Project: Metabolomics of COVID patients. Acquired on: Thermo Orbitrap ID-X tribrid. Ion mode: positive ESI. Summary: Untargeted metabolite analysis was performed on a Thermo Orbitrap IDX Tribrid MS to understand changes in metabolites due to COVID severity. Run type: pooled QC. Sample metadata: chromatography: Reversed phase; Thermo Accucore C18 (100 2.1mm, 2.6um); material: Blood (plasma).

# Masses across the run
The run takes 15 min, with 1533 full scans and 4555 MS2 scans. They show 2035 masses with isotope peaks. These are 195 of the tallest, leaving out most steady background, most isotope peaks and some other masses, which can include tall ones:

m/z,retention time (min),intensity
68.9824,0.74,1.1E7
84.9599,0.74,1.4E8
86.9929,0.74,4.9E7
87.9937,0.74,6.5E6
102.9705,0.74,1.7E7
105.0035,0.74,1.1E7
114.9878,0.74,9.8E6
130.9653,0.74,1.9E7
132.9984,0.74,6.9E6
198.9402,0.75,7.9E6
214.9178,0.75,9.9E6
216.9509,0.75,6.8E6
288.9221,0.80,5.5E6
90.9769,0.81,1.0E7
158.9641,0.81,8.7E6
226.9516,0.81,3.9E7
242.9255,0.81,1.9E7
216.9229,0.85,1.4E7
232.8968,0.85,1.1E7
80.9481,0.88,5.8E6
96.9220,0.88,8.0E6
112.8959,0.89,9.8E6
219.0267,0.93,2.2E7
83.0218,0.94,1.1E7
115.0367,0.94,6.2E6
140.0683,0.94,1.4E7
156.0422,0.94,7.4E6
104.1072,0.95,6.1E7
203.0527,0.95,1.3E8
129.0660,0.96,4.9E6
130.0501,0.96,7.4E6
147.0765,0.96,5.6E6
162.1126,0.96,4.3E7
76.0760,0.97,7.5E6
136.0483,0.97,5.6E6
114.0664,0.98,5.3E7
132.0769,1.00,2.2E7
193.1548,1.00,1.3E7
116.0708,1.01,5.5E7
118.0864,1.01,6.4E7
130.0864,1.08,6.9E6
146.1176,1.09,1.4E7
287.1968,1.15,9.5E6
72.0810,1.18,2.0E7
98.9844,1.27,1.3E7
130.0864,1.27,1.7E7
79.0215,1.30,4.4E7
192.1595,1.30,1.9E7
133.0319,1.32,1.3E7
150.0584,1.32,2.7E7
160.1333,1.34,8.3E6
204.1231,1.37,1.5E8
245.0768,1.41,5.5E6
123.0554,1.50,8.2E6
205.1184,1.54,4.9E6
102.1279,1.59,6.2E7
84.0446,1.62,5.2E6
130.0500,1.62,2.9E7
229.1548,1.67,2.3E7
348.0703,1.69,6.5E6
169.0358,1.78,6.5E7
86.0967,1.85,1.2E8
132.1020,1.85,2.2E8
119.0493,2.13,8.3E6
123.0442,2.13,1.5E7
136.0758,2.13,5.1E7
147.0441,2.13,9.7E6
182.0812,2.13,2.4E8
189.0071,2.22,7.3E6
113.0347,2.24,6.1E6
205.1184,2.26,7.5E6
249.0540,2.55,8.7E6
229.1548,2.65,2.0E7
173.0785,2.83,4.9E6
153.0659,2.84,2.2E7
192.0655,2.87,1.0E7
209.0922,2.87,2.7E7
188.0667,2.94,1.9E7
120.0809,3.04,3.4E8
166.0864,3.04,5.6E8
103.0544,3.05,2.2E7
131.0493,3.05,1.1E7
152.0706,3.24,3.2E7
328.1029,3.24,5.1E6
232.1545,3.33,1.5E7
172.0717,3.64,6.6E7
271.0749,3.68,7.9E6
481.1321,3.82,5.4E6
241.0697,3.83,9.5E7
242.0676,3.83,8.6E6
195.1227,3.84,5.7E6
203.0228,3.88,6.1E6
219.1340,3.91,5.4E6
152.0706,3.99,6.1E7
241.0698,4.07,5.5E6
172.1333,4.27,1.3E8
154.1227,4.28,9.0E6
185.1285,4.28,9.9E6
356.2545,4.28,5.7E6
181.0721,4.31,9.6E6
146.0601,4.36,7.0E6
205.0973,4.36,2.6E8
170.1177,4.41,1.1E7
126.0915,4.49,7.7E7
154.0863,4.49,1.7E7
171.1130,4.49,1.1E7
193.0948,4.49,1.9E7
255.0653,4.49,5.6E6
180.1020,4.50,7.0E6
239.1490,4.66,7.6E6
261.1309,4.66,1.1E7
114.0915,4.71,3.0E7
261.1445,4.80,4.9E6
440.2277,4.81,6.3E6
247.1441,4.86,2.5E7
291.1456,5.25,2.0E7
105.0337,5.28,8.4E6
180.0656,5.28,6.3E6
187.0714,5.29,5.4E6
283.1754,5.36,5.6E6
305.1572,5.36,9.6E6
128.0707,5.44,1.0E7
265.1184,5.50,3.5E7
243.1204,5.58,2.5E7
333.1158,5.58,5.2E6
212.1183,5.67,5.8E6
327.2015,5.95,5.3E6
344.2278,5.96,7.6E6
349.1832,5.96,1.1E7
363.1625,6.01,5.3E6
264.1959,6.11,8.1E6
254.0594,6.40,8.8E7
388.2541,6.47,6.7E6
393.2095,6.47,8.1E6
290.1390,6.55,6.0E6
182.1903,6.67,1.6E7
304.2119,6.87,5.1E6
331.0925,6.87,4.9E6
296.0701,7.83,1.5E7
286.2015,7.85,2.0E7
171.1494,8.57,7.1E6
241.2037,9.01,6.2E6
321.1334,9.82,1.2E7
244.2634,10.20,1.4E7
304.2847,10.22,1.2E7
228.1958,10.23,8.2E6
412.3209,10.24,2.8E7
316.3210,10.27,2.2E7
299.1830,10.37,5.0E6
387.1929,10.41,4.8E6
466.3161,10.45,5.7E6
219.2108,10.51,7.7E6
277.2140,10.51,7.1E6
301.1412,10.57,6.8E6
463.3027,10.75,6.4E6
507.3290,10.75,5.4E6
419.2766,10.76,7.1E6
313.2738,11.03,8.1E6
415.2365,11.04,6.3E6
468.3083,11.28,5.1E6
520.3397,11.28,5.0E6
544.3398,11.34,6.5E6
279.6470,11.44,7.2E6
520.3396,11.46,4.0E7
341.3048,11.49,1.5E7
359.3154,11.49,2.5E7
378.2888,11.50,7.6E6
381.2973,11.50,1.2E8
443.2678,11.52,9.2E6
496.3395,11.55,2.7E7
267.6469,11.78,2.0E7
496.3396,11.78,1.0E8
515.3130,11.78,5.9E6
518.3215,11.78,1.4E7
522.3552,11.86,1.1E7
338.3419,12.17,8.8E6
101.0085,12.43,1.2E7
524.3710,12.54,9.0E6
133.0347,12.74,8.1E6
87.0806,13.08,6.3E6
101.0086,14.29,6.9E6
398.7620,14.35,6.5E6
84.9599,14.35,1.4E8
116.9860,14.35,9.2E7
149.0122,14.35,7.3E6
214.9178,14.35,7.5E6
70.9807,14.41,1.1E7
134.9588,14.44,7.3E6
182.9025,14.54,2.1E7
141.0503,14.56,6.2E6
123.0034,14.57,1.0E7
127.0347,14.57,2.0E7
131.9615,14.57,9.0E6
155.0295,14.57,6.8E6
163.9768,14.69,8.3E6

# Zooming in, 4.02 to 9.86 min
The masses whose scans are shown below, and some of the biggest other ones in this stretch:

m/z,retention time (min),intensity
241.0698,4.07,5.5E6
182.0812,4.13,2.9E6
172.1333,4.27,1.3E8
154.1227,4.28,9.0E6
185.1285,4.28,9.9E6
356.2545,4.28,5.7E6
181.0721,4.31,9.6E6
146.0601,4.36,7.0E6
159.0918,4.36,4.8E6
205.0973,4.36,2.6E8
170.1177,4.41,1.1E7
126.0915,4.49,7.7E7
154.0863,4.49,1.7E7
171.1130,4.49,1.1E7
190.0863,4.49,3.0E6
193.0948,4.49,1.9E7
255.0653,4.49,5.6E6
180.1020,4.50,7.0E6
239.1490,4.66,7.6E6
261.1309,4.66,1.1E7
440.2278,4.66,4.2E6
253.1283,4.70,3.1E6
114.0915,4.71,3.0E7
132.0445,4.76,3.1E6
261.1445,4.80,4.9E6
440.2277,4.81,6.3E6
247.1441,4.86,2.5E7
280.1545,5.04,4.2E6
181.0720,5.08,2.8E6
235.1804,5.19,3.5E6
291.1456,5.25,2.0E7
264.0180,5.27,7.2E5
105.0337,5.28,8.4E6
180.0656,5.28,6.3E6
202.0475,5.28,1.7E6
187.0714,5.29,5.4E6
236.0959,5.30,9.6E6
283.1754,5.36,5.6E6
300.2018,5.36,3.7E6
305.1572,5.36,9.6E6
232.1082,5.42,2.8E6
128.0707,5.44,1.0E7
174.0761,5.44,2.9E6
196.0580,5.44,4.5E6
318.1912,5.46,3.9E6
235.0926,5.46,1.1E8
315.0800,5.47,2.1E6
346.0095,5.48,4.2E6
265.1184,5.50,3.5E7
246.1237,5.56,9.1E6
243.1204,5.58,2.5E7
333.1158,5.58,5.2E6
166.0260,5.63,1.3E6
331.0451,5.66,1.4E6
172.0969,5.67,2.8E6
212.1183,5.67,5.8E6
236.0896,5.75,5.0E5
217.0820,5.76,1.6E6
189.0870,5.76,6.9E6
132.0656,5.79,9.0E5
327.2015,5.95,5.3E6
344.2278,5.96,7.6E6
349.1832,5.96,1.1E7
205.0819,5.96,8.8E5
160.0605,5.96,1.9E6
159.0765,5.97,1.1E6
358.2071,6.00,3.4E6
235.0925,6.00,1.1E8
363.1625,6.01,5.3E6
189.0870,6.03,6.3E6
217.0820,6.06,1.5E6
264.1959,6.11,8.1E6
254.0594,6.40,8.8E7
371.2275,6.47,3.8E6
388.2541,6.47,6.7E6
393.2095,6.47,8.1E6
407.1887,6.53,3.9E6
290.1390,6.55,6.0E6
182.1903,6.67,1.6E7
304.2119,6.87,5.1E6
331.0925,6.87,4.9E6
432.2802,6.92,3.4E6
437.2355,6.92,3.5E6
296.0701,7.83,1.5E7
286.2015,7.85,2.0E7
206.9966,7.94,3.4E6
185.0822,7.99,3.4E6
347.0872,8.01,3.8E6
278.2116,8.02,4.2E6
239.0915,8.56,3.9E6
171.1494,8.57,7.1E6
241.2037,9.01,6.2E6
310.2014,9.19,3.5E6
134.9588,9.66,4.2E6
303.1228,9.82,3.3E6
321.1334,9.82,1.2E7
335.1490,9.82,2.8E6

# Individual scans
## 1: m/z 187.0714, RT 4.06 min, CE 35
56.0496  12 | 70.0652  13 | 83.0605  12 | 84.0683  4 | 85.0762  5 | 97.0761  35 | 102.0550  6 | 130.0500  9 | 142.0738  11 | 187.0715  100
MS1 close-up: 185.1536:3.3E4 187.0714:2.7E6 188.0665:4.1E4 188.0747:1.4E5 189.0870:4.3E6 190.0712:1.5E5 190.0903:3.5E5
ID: Composition C7H11N2O4+; not identified further. Class: Carboxylic acids and derivatives.
Peaks: 187.0715 precursor; 130.0500 C5H8NO3+ loss of C2H3NO; 102.0550 C4H8NO2+ loss of C3H3NO2; 97.0761 C5H9N2+ loss of C2H2O4; 85.0762 C4H9N2+; 83.0605 C4H7N2+; 70.0652 C4H8N+; 56.0496 C3H6N+

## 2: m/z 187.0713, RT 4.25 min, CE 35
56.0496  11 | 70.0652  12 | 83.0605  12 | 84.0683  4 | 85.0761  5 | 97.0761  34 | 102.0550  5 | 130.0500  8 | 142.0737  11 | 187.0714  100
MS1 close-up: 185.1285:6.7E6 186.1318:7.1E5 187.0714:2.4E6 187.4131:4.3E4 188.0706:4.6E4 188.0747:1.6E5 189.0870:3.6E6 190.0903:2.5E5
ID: Composition C7H11N2O4+; not identified further. Class: Carboxylic acids and derivatives.
Peaks: 187.0714 precursor; 130.0500 C5H8NO3+ loss of C2H3NO; 102.0550 C4H8NO2+ loss of C3H3NO2; 97.0761 C5H9N2+ loss of C2H2O4; 85.0761 C4H9N2+; 83.0605 C4H7N2+; 70.0652 C4H8N+; 56.0496 C3H6N+

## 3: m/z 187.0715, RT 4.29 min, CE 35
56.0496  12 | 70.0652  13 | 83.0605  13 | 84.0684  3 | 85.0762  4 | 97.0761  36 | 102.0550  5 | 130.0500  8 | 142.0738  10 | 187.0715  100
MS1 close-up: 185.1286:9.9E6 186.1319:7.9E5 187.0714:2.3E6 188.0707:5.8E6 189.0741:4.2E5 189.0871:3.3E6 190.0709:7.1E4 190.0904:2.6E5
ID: Composition C7H11N2O4+; not identified further. Class: Carboxylic acids and derivatives.
Peaks: 187.0715 precursor; 130.0500 C5H8NO3+ loss of C2H3NO; 102.0550 C4H8NO2+ loss of C3H3NO2; 97.0761 C5H9N2+ loss of C2H2O4; 85.0762 C4H9N2+; 83.0605 C4H7N2+; 70.0652 C4H8N+; 56.0496 C3H6N+

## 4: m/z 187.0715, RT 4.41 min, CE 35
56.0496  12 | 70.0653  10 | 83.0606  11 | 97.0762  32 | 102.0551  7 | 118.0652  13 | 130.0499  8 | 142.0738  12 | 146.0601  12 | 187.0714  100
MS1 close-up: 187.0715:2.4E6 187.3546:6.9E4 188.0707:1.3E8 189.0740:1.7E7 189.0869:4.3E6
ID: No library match. No confident formula. Low-mass fragments fit 130.0499 C5H8NO3+, 118.0652 C8H8N+, 102.0551 C4H8NO2+, 97.0762 C5H9N2+, 83.0606 C4H7N2+, 70.0653 C4H8N+, 56.0496 C3H6N+.

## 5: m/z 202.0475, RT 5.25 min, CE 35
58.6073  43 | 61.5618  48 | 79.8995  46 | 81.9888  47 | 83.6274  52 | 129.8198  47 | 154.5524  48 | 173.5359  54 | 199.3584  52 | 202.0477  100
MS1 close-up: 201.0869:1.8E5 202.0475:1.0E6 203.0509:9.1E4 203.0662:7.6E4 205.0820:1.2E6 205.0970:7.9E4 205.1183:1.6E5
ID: Composition C9H9NNaO3+; not identified further. This ion alone may not settle the call. Some main peaks are unassigned, so the spectrum may be mixed.

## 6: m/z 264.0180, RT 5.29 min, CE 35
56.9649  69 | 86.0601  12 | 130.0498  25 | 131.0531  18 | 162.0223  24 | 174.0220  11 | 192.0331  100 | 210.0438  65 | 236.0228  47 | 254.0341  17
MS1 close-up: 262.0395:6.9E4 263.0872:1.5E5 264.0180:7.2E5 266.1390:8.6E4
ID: Probably not a sample metabolite as such: calcium adduct ion, CaC10H10NO5+.

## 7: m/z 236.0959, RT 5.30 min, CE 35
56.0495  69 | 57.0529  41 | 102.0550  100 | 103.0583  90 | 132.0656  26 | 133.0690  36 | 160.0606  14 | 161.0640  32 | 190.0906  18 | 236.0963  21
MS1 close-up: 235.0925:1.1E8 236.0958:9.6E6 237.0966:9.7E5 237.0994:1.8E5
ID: Composition C8H15N2O6+; not identified further. What was isolated is the M+1 isotope of that ion.

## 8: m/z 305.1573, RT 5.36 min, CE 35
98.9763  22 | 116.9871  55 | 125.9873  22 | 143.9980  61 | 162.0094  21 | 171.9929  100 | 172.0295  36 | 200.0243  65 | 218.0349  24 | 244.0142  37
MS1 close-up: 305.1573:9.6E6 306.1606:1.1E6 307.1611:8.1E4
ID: Composition C12H26NaO7+; not identified further. This ion alone may not settle the call. Some main peaks are unassigned, so the spectrum may be mixed.

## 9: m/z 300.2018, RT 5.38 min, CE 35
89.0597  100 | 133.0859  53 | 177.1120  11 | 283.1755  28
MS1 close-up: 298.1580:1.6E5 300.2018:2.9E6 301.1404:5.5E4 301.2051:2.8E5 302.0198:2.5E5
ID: Elutes with scan 8, and the two masses fit one molecule, C12H26O7, as [M+Na]+ there and [M+NH4]+ here. Best structure, with high confidence: Hexaethylene glycol, OCCOCCOCCOCCOCCOCCO (C12H26O7, [M+NH4]+). Class: Organooxygen compounds.
Structure candidates for C12H26O7 [M+NH4]+, most likely first: 0.95 Hexaethylene glycol, OCCOCCOCCOCCOCCOCCO; 0.05 other
Peaks: 283.1755 C12H27O7+ loss of NH3; 133.0859 C6H13O3+ (*CCOCCOCCO); 89.0597 C4H9O2+ (*CCOCCO)

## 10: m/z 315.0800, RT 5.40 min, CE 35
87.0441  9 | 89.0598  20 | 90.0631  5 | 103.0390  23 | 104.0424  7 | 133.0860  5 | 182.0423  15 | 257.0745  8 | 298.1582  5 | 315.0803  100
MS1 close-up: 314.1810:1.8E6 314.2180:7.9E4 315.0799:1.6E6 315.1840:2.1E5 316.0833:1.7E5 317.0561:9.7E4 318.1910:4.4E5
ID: [M+Na]+ of C10H16N2O8; best candidate, uncertain: EDTA, O=C(O)CN(CCN(CC(=O)O)CC(=O)O)CC(=O)O. Class: Carboxylic acids and derivatives.
Structure candidates for C10H16N2O8 [M+Na]+, most likely first: 0.52 EDTA, O=C(O)CN(CCN(CC(=O)O)CC(=O)O)CC(=O)O; 0.07 O=CC(O)N(CCN(CC(=O)O)CC(=O)O)CC(=O)O; 0.04 C=C(OO)N(CCN(CC(=O)O)CC(=O)O)C(=C)OO; 0.37 other
Peaks: 315.0803 precursor; 257.0745 C8H14N2NaO6+ loss of C2H2O2; 182.0423 C6H9NNaO4+; 133.0860 C6H13O3+; 103.0390 C4H7O3+; 89.0598 C4H9O2+; 87.0441 C4H7O2+

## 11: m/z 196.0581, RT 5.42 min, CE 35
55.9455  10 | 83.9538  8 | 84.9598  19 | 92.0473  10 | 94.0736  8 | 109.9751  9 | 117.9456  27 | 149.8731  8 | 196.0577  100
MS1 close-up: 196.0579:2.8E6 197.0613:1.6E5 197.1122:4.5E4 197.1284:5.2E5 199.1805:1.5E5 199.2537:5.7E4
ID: Composition C7H11NNaO4+; not identified further. This ion alone may not settle the call.

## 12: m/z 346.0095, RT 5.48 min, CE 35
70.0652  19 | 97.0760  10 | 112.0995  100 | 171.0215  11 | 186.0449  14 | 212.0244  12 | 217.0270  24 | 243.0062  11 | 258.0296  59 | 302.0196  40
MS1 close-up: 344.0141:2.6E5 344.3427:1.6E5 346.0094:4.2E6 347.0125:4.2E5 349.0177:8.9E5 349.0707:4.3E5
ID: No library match. No confident formula. Precursor loses CO2 to 302.0196. Low-mass fragments fit 97.0760 C5H9N2+, 70.0652 C4H8N+.

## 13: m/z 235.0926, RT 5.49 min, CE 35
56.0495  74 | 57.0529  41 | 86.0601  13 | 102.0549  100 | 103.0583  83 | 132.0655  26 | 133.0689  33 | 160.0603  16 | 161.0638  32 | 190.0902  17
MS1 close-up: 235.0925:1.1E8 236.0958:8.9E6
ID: [M+H]+ of C8H14N2O6; best candidate, uncertain: Ethylenediaminetriacetic acid, O=C(O)CNCCN(CC(=O)O)CC(=O)O. Class: Carboxylic acids and derivatives.
Structure candidates for C8H14N2O6 [M+H]+, most likely first: 0.70 Ethylenediaminetriacetic acid, O=C(O)CNCCN(CC(=O)O)CC(=O)O; 0.30 other
Peaks: 160.0603 C6H10NO4+ loss of C2H5NO2; 132.0655 C5H10NO3+; 102.0549 C4H8NO2+; 86.0601 C4H8NO+; 56.0495 C3H6N+

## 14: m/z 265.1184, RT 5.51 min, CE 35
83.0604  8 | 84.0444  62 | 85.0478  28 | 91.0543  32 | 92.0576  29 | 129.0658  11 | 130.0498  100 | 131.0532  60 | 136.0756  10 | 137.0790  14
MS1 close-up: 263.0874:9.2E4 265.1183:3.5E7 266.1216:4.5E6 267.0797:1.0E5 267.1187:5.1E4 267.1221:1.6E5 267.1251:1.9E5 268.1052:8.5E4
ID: Best structure, with high confidence: Phenylacetylglutamine, NC(=O)CCC(NC(=O)Cc1ccccc1)C(=O)O (C13H16N2O4, [M+H]+). Class: Carboxylic acids and derivatives.
Structure candidates for C13H16N2O4 [M+H]+, most likely first: 1.00 Phenylacetylglutamine, NC(=O)CCC(NC(=O)Cc1ccccc1)C(=O)O; 0.00 other
Peaks: 136.0756 C8H10NO+ (*NC(=O)Cc1ccccc1); 130.0498 C5H8NO3+ (*C(CCC(N)=O)C(=O)O); 129.0658 C5H9N2O2+; 91.0543 C7H7+ benzyl/tropylium; 84.0444 C4H6NO+; 83.0604 C4H7N2+

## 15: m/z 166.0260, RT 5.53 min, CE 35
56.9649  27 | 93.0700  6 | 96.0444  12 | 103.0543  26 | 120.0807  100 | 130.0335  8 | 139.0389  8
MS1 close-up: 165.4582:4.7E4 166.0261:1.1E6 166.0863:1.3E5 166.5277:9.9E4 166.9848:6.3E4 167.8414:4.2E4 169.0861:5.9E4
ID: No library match. No confident formula.

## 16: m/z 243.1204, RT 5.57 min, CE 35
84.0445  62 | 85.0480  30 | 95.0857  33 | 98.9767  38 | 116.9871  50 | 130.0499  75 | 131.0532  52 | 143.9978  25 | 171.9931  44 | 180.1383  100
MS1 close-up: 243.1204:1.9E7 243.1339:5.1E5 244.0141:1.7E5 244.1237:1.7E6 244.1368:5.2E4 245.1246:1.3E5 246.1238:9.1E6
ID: Composition C10H20NaO5+; not identified further. This ion alone may not settle the call. Some main peaks are unassigned, so the spectrum may be mixed.

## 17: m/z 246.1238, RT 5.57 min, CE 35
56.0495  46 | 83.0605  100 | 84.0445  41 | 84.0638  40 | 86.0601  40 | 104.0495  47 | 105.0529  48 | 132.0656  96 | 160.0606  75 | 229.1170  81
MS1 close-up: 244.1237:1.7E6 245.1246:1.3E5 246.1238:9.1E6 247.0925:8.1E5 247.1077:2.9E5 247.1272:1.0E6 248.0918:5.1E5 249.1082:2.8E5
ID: [M+H]+ of C13H15N3O2; best candidate, uncertain: 4-Acetamidoantipyrine, CC(=O)Nc1c(C)n(C)n(-c2ccccc2)c1=O.
Structure candidates for C13H15N3O2 [M+H]+, most likely first: 0.58 4-Acetamidoantipyrine, CC(=O)Nc1c(C)n(C)n(-c2ccccc2)c1=O; 0.42 other
Peaks: 104.0495 C7H6N+; 86.0601 C4H8NO+; 84.0445 C4H6NO+; 83.0605 C4H7N2+; 56.0495 C3H6N+

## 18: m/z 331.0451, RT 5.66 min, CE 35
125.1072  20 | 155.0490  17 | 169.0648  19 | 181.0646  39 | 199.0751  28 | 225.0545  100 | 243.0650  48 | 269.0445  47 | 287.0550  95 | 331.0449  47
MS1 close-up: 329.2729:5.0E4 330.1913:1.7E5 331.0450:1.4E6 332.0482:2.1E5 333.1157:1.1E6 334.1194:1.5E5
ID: Probably not a sample metabolite as such: calcium adduct ion, CaC10H15N2O8+.

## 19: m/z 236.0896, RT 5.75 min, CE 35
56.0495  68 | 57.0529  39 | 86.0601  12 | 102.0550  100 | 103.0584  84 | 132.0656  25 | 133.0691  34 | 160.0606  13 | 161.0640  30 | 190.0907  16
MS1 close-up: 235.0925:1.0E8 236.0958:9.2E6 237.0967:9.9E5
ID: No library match. No confident formula. Low-mass fragments fit 160.0606 C6H10NO4+, 132.0656 C5H10NO3+, 102.0550 C4H8NO2+, 86.0601 C4H8NO+, 56.0495 C3H6N+. The spectrum may be mixed.

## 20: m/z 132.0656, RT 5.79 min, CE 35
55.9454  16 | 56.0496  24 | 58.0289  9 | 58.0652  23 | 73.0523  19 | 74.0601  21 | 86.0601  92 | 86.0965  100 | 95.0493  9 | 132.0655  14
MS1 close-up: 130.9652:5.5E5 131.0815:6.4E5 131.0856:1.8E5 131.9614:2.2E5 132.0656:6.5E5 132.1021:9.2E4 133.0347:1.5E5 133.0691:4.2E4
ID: Composition C5H10NO3+; not identified further. May be an in-source fragment.
Peaks: 132.0655 precursor; 86.0601 C4H8NO+ loss of CH2O2; 74.0601 C3H8NO+ loss of C2H2O2; 58.0652 C3H8N+ loss of C2H2O3; 58.0289 C2H4NO+ loss of C3H6O2; 56.0496 C3H6N+ loss of C2H4O3

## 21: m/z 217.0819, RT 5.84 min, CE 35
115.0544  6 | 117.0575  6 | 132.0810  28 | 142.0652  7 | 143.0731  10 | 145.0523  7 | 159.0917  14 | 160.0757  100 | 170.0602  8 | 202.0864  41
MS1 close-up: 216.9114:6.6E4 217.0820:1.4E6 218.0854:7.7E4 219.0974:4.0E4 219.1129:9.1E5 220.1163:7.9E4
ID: Composition C8H13N2O5+; not identified further. This scan alone may not settle the call. Some main peaks are unassigned, so the spectrum may be mixed.

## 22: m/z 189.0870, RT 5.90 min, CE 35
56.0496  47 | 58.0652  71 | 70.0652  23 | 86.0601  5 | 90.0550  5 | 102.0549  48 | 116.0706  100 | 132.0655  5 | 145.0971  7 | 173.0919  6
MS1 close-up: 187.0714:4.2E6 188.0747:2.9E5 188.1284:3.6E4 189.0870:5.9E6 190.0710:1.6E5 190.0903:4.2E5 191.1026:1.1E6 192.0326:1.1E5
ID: Composition C7H13N2O4+; not identified further. Class: Carboxylic acids and derivatives.
Peaks: 145.0971 C6H13N2O2+ loss of CO2; 132.0655 C5H10NO3+ loss of C2H3NO; 116.0706 C5H10NO2+ loss of C2H3NO2; 102.0549 C4H8NO2+ loss of C3H5NO2; 90.0550 C3H8NO2+ loss of C4H5NO2; 86.0601 C4H8NO+; 70.0652 C4H8N+; 58.0652 C3H8N+; 56.0496 C3H6N+

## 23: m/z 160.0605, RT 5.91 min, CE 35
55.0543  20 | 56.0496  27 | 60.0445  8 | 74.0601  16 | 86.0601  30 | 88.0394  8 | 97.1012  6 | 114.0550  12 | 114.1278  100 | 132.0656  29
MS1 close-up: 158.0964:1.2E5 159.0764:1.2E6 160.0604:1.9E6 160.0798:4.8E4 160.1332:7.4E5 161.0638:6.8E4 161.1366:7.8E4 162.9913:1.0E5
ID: Best ion formula, uncertain: C6H10NO4+. Class: Carboxylic acids and derivatives. May be an in-source fragment.
Peaks: 132.0656 C5H10NO3+ loss of CO; 114.0550 C5H8NO2+ loss of CH2O2; 88.0394 C3H6NO2+ loss of C3H4O2; 86.0601 C4H8NO+ loss of C2H2O3; 74.0601 C3H8NO+ loss of C3H2O3; 60.0445 C2H6NO+; 56.0496 C3H6N+; 55.0543 C4H7+

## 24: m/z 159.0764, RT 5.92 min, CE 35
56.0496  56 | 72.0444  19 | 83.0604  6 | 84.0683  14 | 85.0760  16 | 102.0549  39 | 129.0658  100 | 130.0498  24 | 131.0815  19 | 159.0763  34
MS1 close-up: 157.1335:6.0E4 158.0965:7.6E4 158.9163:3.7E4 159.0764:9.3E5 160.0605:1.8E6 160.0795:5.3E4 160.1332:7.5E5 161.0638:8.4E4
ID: Composition C6H11N2O3+; not identified further. Class: Carboxylic acids and derivatives.
Structure candidates for C6H10N2O3 [M+H]+, most likely first: 0.14 2-(2-oxopiperazin-1-yl)acetic acid, O=C(O)CN1CCNCC1=O; 0.86 other
Peaks: 159.0763 precursor; 131.0815 C5H11N2O2+ loss of CO; 130.0498 C5H8NO3+ loss of CH3N; 129.0658 C5H9N2O2+ loss of CH2O; 102.0549 C4H8NO2+ loss of C2H3NO; 85.0760 C4H9N2+ loss of C2H2O3; 83.0604 C4H7N2+ loss of C2H4O3; 72.0444 C3H6NO+ loss of C3H5NO2; 56.0496 C3H6N+

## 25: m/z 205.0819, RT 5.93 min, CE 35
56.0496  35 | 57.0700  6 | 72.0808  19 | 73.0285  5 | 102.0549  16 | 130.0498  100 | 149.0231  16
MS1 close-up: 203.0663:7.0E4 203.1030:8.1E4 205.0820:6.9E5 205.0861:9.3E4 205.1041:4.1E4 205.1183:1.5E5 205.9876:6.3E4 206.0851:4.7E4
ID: Ion C7H13N2O5+, likely [M+H]+ of C7H12N2O5; structure open. Class: Carboxylic acids and derivatives.
Structure candidates for C7H12N2O5 [M+H]+, most likely first: 0.18 O=CN(CCNCC(=O)O)CC(=O)O (in silico); 0.04 glycyl-glutamate, NCC(=O)NC(CCC(=O)O)C(=O)O; 0.78 other
Peaks: 130.0498 C5H8NO3+ loss of C2H5NO2; 102.0549 C4H8NO2+; 73.0285 C3H5O2+; 72.0808 C4H10N+; 57.0700 C4H9+; 56.0496 C3H6N+

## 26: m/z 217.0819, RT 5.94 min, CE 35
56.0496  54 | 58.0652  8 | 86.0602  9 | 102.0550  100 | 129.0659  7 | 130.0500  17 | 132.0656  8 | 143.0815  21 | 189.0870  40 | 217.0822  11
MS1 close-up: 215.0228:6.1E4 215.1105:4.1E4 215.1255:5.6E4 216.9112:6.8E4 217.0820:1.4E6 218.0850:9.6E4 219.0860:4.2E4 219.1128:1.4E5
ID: Ion C8H13N2O5+, likely [M+H]+ of C8H12N2O5; structure open. Class: Carboxylic acids and derivatives.
Structure candidates, most likely first: 0.29 2-[4-(carboxymethyl)-3-oxopiperazin-1-yl]acetic acid, O=C(O)CN1CCN(CC(=O)O)C(=O)C1 as [M+H]+; 0.18 Ethylenediaminetriacetic acid, O=C(O)CNCCN(CC(=O)O)CC(=O)O as [M+H-H2O]+; 0.53 other
Peaks: 217.0822 precursor; 189.0870 C7H13N2O4+ loss of CO; 143.0815 C6H11N2O2+ loss of C2H2O3; 132.0656 C5H10NO3+ loss of C3H3NO2; 130.0500 C5H8NO3+ loss of C3H5NO2; 129.0659 C5H9N2O2+ loss of C3H4O3; 102.0550 C4H8NO2+; 86.0602 C4H8NO+; 58.0652 C3H8N+; 56.0496 C3H6N+

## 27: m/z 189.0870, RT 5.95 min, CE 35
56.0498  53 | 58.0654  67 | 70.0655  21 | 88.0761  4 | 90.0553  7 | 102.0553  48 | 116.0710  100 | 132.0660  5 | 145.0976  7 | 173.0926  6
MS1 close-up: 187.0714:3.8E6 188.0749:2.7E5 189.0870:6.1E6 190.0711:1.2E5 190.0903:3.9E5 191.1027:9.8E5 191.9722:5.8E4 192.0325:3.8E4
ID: Composition C7H13N2O4+; not identified further. Class: Carboxylic acids and derivatives.
Peaks: 145.0976 C6H13N2O2+ loss of CO2; 132.0660 C5H10NO3+ loss of C2H3NO; 116.0710 C5H10NO2+ loss of C2H3NO2; 102.0553 C4H8NO2+ loss of C3H5NO2; 90.0553 C3H8NO2+ loss of C4H5NO2; 88.0761 C4H10NO+; 70.0655 C4H8N+; 58.0654 C3H8N+; 56.0498 C3H6N+

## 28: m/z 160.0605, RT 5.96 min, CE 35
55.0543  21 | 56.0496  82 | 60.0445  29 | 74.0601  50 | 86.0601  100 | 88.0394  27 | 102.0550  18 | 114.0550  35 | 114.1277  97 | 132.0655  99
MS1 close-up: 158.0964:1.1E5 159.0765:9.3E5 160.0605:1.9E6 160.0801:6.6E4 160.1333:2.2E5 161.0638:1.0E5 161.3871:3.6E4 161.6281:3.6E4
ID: Composition C6H10NO4+; not identified further. Class: Carboxylic acids and derivatives. May be an in-source fragment.
Peaks: 132.0655 C5H10NO3+ loss of CO; 114.0550 C5H8NO2+ loss of CH2O2; 102.0550 C4H8NO2+ loss of C2H2O2; 88.0394 C3H6NO2+ loss of C3H4O2; 86.0601 C4H8NO+ loss of C2H2O3; 74.0601 C3H8NO+ loss of C3H2O3; 60.0445 C2H6NO+; 56.0496 C3H6N+; 55.0543 C4H7+

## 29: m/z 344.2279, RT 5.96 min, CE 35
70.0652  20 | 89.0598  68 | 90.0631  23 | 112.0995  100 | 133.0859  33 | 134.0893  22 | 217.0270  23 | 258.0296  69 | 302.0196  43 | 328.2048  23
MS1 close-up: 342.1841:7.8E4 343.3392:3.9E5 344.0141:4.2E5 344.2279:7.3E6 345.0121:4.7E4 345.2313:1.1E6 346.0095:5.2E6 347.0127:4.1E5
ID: Best ion formula, uncertain: C14H34NO8+. Some main peaks are unassigned, so the spectrum may be mixed.

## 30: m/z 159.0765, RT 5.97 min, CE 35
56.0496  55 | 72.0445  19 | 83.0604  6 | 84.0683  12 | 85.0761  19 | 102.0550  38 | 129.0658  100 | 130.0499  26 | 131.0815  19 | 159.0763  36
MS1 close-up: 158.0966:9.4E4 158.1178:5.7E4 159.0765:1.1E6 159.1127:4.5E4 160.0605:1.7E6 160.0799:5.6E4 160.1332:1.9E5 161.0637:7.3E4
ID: Composition C6H11N2O3+; not identified further. Class: Carboxylic acids and derivatives.
Structure candidates for C6H10N2O3 [M+H]+, most likely first: 0.14 2-(2-oxopiperazin-1-yl)acetic acid, O=C(O)CN1CCNCC1=O; 0.86 other
Peaks: 159.0763 precursor; 131.0815 C5H11N2O2+ loss of CO; 130.0499 C5H8NO3+ loss of CH3N; 129.0658 C5H9N2O2+ loss of CH2O; 102.0550 C4H8NO2+ loss of C2H3NO; 85.0761 C4H9N2+ loss of C2H2O3; 83.0604 C4H7N2+ loss of C2H4O3; 72.0445 C3H6NO+ loss of C3H5NO2; 56.0496 C3H6N+

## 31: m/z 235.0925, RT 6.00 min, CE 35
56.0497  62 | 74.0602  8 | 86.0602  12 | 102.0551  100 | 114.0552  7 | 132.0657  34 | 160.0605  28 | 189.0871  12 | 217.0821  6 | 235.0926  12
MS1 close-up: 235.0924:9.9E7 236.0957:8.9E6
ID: [M+H]+ of C8H14N2O6, probably Ethylenediaminetriacetic acid, O=C(O)CNCCN(CC(=O)O)CC(=O)O. Class: Carboxylic acids and derivatives.
Structure candidates for C8H14N2O6 [M+H]+, most likely first: 0.71 Ethylenediaminetriacetic acid, O=C(O)CNCCN(CC(=O)O)CC(=O)O; 0.29 other
Peaks: 235.0926 precursor; 217.0821 C8H13N2O5+ loss of H2O; 189.0871 C7H13N2O4+ loss of CH2O2; 160.0605 C6H10NO4+ (*CCN(CC(=O)O)CC(=O)O); 132.0657 C5H10NO3+; 114.0552 C5H8NO2+; 102.0551 C4H8NO2+ (*CCNCC(=O)O); 86.0602 C4H8NO+; 74.0602 C3H8NO+; 56.0497 C3H6N+

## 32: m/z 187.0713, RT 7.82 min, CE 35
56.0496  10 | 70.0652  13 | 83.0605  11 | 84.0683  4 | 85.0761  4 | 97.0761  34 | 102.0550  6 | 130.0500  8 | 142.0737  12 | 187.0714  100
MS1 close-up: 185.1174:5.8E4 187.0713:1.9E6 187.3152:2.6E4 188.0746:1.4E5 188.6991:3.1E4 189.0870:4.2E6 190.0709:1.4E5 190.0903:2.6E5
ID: Composition C7H11N2O4+; not identified further. Class: Carboxylic acids and derivatives.
Peaks: 187.0714 precursor; 130.0500 C5H8NO3+ loss of C2H3NO; 102.0550 C4H8NO2+ loss of C3H3NO2; 97.0761 C5H9N2+ loss of C2H2O4; 85.0761 C4H9N2+; 83.0605 C4H7N2+; 70.0652 C4H8N+; 56.0496 C3H6N+

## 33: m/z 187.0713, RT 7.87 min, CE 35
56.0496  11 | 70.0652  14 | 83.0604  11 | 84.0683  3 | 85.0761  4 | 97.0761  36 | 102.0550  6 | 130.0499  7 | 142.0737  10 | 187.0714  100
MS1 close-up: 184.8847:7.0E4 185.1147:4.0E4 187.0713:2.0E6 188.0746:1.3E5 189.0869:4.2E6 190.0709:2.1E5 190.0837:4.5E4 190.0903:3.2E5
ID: Composition C7H11N2O4+; not identified further. Class: Carboxylic acids and derivatives.
Peaks: 187.0714 precursor; 130.0499 C5H8NO3+ loss of C2H3NO; 102.0550 C4H8NO2+ loss of C3H3NO2; 97.0761 C5H9N2+ loss of C2H2O4; 85.0761 C4H9N2+; 83.0604 C4H7N2+; 70.0652 C4H8N+; 56.0496 C3H6N+

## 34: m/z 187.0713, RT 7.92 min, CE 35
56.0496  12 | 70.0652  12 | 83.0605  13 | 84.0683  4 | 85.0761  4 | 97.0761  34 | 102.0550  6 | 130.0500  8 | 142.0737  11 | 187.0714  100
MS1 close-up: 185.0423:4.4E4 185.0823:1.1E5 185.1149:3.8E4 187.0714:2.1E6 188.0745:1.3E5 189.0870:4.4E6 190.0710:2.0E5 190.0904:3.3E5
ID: Composition C7H11N2O4+; not identified further. Class: Carboxylic acids and derivatives.
Peaks: 187.0714 precursor; 130.0500 C5H8NO3+ loss of C2H3NO; 102.0550 C4H8NO2+ loss of C3H3NO2; 97.0761 C5H9N2+ loss of C2H2O4; 85.0761 C4H9N2+; 83.0605 C4H7N2+; 70.0652 C4H8N+; 56.0496 C3H6N+

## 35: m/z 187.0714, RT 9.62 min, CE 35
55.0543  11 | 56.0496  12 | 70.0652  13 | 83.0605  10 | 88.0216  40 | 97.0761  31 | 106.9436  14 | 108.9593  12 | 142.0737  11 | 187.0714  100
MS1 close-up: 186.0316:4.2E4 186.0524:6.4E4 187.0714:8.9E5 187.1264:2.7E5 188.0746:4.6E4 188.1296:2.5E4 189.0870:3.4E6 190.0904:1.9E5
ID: Composition C7H11N2O4+; not identified further. This ion alone may not settle the call.
Peaks: 187.0714 precursor; 97.0761 C5H9N2+ loss of C2H2O4; 83.0605 C4H7N2+; 70.0652 C4H8N+; 56.0496 C3H6N+; 55.0543 C4H7+

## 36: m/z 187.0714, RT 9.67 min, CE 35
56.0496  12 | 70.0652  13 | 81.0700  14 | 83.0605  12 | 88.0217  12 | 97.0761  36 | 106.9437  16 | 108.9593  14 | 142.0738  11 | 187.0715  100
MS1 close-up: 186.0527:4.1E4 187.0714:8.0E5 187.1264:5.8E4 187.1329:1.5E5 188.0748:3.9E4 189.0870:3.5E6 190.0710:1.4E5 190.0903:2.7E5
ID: Composition C7H11N2O4+; not identified further. This ion alone may not settle the call.
Peaks: 187.0715 precursor; 97.0761 C5H9N2+ loss of C2H2O4; 83.0605 C4H7N2+; 81.0700 C6H9+; 70.0652 C4H8N+; 56.0496 C3H6N+

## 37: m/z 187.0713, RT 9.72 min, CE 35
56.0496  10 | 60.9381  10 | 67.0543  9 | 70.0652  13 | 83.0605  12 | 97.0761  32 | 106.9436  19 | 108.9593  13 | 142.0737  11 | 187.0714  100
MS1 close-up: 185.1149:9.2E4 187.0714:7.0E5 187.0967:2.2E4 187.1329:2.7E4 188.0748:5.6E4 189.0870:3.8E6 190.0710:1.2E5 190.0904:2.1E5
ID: Composition C7H11N2O4+; not identified further. This ion alone may not settle the call.
Peaks: 187.0714 precursor; 97.0761 C5H9N2+ loss of C2H2O4; 83.0605 C4H7N2+; 70.0652 C4H8N+; 67.0543 C5H7+; 56.0496 C3H6N+

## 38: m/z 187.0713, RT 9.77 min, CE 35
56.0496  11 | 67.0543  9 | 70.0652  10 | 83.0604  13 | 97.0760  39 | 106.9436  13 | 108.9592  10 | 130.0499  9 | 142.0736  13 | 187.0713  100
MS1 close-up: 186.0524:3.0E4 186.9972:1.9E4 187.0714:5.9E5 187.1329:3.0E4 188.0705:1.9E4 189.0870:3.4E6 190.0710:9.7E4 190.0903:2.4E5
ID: Composition C7H11N2O4+; not identified further. This ion alone may not settle the call.
Peaks: 187.0713 precursor; 130.0499 C5H8NO3+ loss of C2H3NO; 97.0760 C5H9N2+ loss of C2H2O4; 83.0604 C4H7N2+; 70.0652 C4H8N+; 67.0543 C5H7+; 56.0496 C3H6N+

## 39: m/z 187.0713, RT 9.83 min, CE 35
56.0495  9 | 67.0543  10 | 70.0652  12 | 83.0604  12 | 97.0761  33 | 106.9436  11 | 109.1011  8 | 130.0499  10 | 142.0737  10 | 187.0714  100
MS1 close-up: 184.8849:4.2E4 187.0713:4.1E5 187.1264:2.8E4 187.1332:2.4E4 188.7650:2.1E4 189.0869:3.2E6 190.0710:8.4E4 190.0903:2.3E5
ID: Composition C7H11N2O4+; not identified further. This ion alone may not settle the call.
Peaks: 187.0714 precursor; 130.0499 C5H8NO3+ loss of C2H3NO; 97.0761 C5H9N2+ loss of C2H2O4; 83.0604 C4H7N2+; 70.0652 C4H8N+; 67.0543 C5H7+; 56.0495 C3H6N+

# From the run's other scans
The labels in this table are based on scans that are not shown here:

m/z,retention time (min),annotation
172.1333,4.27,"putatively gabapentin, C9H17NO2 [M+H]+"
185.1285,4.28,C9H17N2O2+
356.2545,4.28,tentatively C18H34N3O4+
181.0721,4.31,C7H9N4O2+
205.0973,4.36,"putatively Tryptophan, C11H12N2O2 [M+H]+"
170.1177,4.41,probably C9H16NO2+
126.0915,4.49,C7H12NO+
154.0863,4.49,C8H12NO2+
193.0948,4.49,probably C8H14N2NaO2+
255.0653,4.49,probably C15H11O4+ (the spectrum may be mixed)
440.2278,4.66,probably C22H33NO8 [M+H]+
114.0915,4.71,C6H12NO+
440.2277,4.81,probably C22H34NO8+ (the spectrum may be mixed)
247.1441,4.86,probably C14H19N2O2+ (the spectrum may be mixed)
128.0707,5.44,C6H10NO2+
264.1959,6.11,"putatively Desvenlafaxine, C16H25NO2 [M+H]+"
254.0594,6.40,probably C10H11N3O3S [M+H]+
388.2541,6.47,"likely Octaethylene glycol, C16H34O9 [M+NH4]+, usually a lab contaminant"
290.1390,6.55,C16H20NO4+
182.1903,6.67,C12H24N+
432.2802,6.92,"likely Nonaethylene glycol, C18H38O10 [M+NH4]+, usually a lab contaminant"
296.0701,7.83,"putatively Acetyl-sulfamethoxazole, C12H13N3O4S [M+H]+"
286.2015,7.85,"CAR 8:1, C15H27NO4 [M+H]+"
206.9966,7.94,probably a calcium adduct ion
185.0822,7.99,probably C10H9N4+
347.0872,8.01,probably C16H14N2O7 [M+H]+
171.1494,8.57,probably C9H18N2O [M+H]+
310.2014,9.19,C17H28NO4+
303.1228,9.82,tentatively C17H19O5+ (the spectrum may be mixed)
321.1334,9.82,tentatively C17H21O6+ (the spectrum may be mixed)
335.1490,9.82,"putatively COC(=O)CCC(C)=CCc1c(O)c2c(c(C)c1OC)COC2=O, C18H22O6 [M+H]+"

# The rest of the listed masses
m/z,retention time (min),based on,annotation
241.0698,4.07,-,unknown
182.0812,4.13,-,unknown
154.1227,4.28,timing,probably [M+H-H2O]+ of the molecule that gives 172.1333 (putatively gabapentin)
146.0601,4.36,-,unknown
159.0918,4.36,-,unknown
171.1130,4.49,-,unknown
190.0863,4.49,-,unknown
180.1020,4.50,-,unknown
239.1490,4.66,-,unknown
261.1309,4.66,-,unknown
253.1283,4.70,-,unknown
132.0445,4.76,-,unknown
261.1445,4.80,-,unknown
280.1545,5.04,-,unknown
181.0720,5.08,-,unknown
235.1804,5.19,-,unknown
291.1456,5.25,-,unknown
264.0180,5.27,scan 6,probably a calcium adduct ion
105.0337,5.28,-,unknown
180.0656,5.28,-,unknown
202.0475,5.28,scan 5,probably C9H9NNaO3+ (the spectrum may be mixed)
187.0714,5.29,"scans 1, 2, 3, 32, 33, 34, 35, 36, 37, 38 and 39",C7H11N2O4+
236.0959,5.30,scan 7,perhaps an isotope peak of C8H15N2O6+
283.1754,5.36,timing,"probably [M+H]+ of the molecule that gives 300.2018 (Hexaethylene glycol), usually a lab contaminant"
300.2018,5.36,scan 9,"Hexaethylene glycol, C12H26O7 [M+NH4]+, usually a lab contaminant"
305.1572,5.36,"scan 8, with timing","probably [M+Na]+ of the molecule that gives 300.2018 (Hexaethylene glycol), usually a lab contaminant"
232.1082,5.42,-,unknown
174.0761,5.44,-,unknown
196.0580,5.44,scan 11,probably C7H11NNaO4+
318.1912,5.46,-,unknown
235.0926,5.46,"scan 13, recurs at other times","tentatively Ethylenediaminetriacetic acid, C8H14N2O6 [M+H]+ (perhaps background, or a peak's tail)"
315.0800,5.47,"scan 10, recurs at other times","tentatively EDTA, C10H16N2O8 [M+Na]+, usually a lab contaminant (perhaps background, or a peak's tail)"
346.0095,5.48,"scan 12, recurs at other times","unknown (perhaps background, or a peak's tail)"
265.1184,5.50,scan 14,"Phenylacetylglutamine, C13H16N2O4 [M+H]+"
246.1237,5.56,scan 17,"tentatively 4-Acetamidoantipyrine, C13H15N3O2 [M+H]+"
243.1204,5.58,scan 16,probably C10H20NaO5+ (the spectrum may be mixed)
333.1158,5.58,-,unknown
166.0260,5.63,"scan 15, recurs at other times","unknown (perhaps background, or a peak's tail)"
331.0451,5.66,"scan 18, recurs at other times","probably a calcium adduct ion (perhaps background, or a peak's tail)"
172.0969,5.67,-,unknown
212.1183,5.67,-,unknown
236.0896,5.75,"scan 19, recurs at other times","unknown (perhaps background, or a peak's tail)"
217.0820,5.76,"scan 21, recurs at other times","probably C8H13N2O5+ (the spectrum may be mixed) (perhaps background, or a peak's tail)"
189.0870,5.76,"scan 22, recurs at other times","C7H13N2O4+ (perhaps background, or a peak's tail)"
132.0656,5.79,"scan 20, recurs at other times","C5H10NO3+ (perhaps background, or a peak's tail)"
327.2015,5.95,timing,probably [M+H]+ of the molecule that gives 344.2278 (tentatively C14H30O8)
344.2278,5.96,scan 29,"tentatively C14H34NO8+ (the spectrum may be mixed), which with 327.2015 and 349.1832 fits [M+NH4]+ of C14H30O8"
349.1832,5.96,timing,probably [M+Na]+ of the molecule that gives 344.2278 (tentatively C14H30O8)
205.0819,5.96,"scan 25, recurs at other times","probably C7H12N2O5 [M+H]+ (perhaps background, or a peak's tail)"
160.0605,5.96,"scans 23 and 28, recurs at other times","tentatively C6H10NO4+ (perhaps background, or a peak's tail)"
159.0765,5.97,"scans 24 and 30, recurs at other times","C6H11N2O3+ (perhaps background, or a peak's tail)"
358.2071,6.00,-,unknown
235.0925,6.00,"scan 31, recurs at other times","likely Ethylenediaminetriacetic acid, C8H14N2O6 [M+H]+ (perhaps background, or a peak's tail)"
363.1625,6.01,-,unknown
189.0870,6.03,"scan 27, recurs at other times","C7H13N2O4+ (perhaps background, or a peak's tail)"
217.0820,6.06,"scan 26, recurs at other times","probably C8H12N2O5 [M+H]+ (perhaps background, or a peak's tail)"
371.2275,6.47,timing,"probably [M+H]+ of the molecule that gives 388.2541 (likely Octaethylene glycol), usually a lab contaminant"
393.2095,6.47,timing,"probably [M+Na]+ of the molecule that gives 388.2541 (likely Octaethylene glycol), usually a lab contaminant"
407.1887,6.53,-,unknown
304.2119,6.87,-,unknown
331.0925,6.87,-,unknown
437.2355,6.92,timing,"probably [M+Na]+ of the molecule that gives 432.2802 (likely Nonaethylene glycol), usually a lab contaminant"
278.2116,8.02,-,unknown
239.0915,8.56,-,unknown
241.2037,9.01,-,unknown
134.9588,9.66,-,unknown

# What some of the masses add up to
- At 4.27 min, 2 masses probably come from one molecule, putatively gabapentin (C9H17NO2): 172.1333 [M+H]+ and 154.1227 [M+H-H2O]+.
- At 5.36 min, 3 masses probably come from one molecule, Hexaethylene glycol (C12H26O7), usually a lab contaminant: 300.2018 [M+NH4]+, 283.1754 [M+H]+ and 305.1572 [M+Na]+.
- At 5.96 min, 3 masses probably come from one molecule, C14H30O8: 344.2278 [M+NH4]+, 327.2015 [M+H]+ and 349.1832 [M+Na]+.
- At 6.47 min, 3 masses probably come from one molecule, likely Octaethylene glycol (C16H34O9), usually a lab contaminant: 388.2541 [M+NH4]+, 371.2275 [M+H]+ and 393.2095 [M+Na]+.
- At 6.92 min, 2 masses probably come from one molecule, likely Nonaethylene glycol (C18H38O10), usually a lab contaminant: 432.2802 [M+NH4]+ and 437.2355 [M+Na]+.